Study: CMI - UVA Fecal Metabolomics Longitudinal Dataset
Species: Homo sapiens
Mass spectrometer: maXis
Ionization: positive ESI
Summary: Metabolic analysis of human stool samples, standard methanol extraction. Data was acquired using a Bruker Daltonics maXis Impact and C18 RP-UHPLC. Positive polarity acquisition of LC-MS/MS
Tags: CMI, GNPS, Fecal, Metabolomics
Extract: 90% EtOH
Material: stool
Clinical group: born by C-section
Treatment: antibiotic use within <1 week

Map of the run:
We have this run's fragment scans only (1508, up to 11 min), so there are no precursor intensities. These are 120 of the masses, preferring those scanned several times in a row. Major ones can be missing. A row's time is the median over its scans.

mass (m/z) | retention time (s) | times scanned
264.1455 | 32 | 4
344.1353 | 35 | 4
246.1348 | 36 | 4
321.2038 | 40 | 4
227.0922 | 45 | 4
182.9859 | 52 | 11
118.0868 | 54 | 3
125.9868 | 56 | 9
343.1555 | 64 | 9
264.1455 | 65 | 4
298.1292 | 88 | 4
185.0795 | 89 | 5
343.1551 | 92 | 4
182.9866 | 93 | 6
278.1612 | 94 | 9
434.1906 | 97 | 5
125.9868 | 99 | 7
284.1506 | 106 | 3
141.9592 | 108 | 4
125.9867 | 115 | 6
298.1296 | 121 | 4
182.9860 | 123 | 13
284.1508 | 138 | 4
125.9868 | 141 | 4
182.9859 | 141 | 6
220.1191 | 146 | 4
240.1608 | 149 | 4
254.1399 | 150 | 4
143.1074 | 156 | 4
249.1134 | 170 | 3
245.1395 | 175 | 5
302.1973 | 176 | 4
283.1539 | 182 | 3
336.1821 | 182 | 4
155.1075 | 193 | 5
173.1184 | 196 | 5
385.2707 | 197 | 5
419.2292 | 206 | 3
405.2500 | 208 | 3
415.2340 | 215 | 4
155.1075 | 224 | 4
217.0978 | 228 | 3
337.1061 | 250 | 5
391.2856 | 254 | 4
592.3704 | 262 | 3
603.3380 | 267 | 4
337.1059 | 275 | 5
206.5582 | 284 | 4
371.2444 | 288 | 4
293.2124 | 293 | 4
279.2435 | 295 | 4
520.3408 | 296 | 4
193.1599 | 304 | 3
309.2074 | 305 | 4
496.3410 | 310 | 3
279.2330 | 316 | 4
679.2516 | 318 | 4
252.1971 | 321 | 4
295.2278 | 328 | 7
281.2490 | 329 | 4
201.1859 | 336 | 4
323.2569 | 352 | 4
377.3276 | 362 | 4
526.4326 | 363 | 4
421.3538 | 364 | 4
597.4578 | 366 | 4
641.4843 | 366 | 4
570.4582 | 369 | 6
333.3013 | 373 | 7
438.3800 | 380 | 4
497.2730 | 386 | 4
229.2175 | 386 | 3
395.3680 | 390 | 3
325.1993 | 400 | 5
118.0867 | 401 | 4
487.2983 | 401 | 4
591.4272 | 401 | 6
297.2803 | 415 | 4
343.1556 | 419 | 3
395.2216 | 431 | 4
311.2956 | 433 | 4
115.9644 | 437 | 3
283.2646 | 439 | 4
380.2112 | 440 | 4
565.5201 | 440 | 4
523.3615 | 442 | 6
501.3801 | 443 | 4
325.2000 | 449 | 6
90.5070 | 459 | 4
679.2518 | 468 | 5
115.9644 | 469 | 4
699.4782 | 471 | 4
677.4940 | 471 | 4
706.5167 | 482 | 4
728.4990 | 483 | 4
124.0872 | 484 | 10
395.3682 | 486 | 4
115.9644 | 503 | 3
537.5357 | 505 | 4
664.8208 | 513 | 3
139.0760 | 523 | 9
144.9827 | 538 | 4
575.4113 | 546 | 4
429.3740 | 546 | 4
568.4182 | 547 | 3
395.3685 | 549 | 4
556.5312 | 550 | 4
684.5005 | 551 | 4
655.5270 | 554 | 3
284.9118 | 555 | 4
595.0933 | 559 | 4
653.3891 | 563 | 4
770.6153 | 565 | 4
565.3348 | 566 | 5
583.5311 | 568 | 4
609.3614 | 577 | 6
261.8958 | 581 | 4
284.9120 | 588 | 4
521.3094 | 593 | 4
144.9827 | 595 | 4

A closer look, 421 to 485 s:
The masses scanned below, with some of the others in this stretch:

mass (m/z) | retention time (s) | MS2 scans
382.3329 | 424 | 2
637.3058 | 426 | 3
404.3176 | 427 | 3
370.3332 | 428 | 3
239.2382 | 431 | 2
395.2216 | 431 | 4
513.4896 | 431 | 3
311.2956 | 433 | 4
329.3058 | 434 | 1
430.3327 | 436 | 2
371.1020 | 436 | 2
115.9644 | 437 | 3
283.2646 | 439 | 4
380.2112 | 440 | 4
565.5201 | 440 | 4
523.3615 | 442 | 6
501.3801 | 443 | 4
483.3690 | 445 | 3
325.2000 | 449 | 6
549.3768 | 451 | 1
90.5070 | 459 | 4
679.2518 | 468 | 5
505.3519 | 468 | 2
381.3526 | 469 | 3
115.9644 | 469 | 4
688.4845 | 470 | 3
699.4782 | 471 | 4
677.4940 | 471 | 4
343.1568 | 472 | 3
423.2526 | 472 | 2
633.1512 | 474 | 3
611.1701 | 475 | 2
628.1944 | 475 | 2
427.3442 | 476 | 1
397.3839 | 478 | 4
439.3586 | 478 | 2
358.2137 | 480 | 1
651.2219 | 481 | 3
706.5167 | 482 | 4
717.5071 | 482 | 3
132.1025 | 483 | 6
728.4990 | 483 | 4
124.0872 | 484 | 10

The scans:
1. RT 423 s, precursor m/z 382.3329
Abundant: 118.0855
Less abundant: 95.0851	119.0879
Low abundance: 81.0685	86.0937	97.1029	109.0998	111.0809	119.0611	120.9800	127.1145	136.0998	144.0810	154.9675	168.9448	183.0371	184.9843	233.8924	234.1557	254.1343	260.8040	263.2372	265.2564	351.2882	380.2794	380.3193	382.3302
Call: The ion is C23H44NO3+. A better scan would help confirm this.

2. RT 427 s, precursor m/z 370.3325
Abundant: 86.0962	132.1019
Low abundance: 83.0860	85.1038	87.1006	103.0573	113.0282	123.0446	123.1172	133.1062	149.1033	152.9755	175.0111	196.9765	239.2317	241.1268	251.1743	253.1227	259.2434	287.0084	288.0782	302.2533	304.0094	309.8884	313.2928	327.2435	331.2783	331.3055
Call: The ion is C22H44NO3+.
Assigned peaks:
  83.0860: C6H11+
  86.0962: C5H12N+
  123.0446: C7H7O2+
  123.1172: C9H15+
  132.1019: C6H14NO2+
  259.2434: C19H31+

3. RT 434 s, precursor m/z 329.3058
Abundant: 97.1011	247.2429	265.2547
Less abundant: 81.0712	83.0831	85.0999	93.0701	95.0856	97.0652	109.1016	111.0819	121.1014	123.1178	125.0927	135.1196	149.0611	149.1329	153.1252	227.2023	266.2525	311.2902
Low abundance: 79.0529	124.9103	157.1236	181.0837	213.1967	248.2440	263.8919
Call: The ion is C20H41O3+. Likely class: Fatty Acyls.
Assigned peaks:
  81.0712: C6H9+
  93.0701: C7H9+
  95.0856: C7H11+
  97.0652: C6H9O+
  97.1011: C7H13+
  109.1016: C8H13+
  111.0819: C7H11O+
  121.1014: C9H13+
  123.1178: C9H15+
  149.1329: C11H17+
  157.1236: C9H17O2+ (C11H24O lost)
  227.2023: C14H27O2+ (C6H14O lost)
  247.2429: C18H31+
  265.2547: C18H33O+

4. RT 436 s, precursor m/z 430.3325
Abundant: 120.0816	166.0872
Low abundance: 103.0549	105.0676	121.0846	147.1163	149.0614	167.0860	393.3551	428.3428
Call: Likely formula C27H43NO3 ([M+H]+, ion C27H44NO3+). Likely class: Carboxylic acids and derivatives.
Assigned peaks:
  103.0549: C8H7+
  120.0816: C8H10N+
  149.0614: C9H9O2+
  166.0872: C9H12NO2+
  167.0860: C13H11+

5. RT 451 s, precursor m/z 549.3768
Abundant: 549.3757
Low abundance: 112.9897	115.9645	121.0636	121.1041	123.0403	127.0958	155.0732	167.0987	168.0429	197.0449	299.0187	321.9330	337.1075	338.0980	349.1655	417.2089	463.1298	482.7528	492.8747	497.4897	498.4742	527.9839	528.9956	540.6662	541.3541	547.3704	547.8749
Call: The ion is C30H54NaO7+. Another ion of the same compound would help confirm this.

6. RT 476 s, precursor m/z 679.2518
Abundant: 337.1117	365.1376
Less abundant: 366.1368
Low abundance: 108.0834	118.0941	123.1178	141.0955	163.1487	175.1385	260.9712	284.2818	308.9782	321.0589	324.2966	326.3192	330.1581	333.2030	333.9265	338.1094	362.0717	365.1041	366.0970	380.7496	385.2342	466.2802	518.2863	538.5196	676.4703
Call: By mass alone: 163.1487 C12H19+, 123.1178 C9H15+.

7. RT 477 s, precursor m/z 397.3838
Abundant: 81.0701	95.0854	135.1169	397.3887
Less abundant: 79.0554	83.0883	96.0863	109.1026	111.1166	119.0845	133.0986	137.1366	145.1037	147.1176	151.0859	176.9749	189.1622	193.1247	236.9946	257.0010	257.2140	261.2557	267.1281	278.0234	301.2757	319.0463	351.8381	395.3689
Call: By mass alone: 147.1176 C11H15+, 135.1169 C10H15+, 111.1166 C8H15+, 109.1026 C8H13+, 95.0854 C7H11+, 81.0701 C6H9+, 79.0554 C6H7+. Formula candidates: C29H49+, score 0.50.

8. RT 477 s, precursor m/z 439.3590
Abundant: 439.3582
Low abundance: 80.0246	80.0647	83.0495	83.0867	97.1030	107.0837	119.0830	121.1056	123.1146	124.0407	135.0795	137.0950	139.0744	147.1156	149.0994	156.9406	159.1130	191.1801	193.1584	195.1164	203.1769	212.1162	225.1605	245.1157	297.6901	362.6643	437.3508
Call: Ion formula probably C30H47O2+.

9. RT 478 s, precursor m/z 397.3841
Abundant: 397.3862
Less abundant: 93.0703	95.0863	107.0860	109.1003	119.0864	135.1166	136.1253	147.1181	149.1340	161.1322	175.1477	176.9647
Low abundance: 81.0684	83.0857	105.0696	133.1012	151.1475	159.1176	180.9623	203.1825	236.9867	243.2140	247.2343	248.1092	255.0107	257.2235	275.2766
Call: Ion formula probably C29H49+.

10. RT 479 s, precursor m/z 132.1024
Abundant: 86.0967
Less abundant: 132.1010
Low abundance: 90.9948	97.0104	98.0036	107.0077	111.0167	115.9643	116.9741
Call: [M+H]+ of C6H13NO2; a weak lead is Leucine, CC(C)CC(N)C(=O)O or something close to it.
Assigned peaks:
  86.0967: C5H12N+ (CH2O2 lost)
  132.1010: C6H14NO2+ (precursor)

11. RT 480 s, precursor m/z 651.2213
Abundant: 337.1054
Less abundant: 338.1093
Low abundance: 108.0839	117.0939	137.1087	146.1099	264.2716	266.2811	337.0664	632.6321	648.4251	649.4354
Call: Ion formula probably C36H36NaO10+.
Assigned peaks:
  337.1054: C18H18NaO5+

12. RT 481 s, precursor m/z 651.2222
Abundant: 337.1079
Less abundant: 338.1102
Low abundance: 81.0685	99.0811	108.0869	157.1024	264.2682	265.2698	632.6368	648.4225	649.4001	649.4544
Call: The ion is C36H36NaO10+. A better scan would help confirm this.
Assigned peaks:
  99.0811: C6H11O+
  157.1024: C12H13+

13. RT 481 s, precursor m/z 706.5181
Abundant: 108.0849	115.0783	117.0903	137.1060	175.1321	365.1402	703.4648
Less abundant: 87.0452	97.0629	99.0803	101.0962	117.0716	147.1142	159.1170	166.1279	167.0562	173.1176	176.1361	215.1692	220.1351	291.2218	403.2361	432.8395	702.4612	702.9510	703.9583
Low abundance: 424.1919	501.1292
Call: By mass alone: 159.1170 C12H15+, 87.0452 C4H7O2+.

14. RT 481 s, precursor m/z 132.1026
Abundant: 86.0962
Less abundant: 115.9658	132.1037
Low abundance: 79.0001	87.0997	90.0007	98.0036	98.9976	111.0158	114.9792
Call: Likely formula C6H13NO2 ([M+H]+, ion C6H14NO2+). A better scan would help confirm this.
Structure candidates for C6H13NO2 [M+H]+, most likely first:
  Leucine, CC(C)CC(N)C(=O)O, p=0.47
  Isoleucine, CCC(C)C(N)C(=O)O, p=0.06
  none of these, p=0.47
Assigned peaks:
  86.0962: C5H12N+ (CH2O2 lost)
  132.1037: C6H14NO2+ (precursor)

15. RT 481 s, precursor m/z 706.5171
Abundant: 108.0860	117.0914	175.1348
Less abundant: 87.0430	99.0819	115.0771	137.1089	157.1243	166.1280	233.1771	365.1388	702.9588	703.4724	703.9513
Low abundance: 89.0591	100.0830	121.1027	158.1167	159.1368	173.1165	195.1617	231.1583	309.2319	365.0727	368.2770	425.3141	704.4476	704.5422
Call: By mass alone: 137.1089 C8H13N2+, 121.1027 C9H13+, 99.0819 C6H11O+, 89.0591 C4H9O2+.

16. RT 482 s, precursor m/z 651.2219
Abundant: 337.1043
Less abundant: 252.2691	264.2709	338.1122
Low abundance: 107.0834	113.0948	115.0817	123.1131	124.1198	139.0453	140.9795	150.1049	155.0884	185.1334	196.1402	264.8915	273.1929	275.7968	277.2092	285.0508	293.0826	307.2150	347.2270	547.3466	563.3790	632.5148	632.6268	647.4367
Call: The ion is C36H36NaO10+. A better scan would help confirm this.
Assigned peaks:
  140.9795: C3H2NaO5+
  185.1334: C14H17+
  293.0826: C18H13O4+

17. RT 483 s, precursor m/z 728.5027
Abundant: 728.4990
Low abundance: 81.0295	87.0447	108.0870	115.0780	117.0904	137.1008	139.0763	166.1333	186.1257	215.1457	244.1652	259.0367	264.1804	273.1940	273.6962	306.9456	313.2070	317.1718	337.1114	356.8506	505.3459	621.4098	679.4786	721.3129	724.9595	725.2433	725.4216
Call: By mass alone: 87.0447 C4H7O2+.

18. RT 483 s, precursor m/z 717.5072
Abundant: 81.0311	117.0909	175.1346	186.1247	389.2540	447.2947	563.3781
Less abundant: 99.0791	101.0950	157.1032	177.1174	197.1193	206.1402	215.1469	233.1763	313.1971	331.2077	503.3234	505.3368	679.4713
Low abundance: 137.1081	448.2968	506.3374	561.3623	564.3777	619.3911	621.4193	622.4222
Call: By mass alone: 137.1081 C8H13N2+.

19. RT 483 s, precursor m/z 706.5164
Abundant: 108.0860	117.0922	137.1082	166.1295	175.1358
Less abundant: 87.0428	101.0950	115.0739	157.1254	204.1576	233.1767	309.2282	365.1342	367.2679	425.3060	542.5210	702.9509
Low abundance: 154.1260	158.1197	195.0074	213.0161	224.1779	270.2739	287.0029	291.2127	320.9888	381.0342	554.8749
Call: By mass alone: 137.1082 C8H13N2+, 117.0922 C6H13O2+.

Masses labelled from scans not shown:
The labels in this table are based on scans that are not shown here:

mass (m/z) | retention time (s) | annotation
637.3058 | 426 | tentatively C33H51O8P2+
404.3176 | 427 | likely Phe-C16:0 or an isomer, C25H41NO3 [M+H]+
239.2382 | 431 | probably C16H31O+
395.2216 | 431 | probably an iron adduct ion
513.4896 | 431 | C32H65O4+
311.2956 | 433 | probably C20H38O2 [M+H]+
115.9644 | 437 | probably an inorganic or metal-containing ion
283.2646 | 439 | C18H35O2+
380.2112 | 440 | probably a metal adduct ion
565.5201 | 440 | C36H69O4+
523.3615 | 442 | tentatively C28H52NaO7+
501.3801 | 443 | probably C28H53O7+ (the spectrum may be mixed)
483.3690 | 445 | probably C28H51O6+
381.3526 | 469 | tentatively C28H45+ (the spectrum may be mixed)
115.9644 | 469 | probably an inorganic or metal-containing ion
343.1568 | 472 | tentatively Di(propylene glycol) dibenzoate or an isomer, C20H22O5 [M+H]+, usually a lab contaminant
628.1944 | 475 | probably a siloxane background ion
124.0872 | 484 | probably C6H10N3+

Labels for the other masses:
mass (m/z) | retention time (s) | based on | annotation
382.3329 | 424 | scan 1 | probably C23H44NO3+
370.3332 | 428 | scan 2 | C22H44NO3+
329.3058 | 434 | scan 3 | C20H41O3+
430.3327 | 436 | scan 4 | probably C27H43NO3 [M+H]+
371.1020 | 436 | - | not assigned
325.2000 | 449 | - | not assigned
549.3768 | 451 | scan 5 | probably C30H54NaO7+
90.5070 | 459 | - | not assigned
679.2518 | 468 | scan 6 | not assigned
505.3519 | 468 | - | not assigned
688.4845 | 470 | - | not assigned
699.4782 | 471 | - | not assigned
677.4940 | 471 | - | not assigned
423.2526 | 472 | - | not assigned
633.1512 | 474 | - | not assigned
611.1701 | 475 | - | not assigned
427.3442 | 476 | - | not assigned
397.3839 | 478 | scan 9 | tentatively C29H49+
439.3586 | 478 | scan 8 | tentatively C30H47O2+
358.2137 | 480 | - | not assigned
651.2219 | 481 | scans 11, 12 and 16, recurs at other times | tentatively C36H36NaO10+ (perhaps background, or a peak's tail)
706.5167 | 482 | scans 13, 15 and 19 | not assigned
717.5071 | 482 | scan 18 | not assigned
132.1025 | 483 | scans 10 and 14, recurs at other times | tentatively Leucine or an isomer, C6H13NO2 [M+H]+ (perhaps background, or a peak's tail)
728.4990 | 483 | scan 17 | not assigned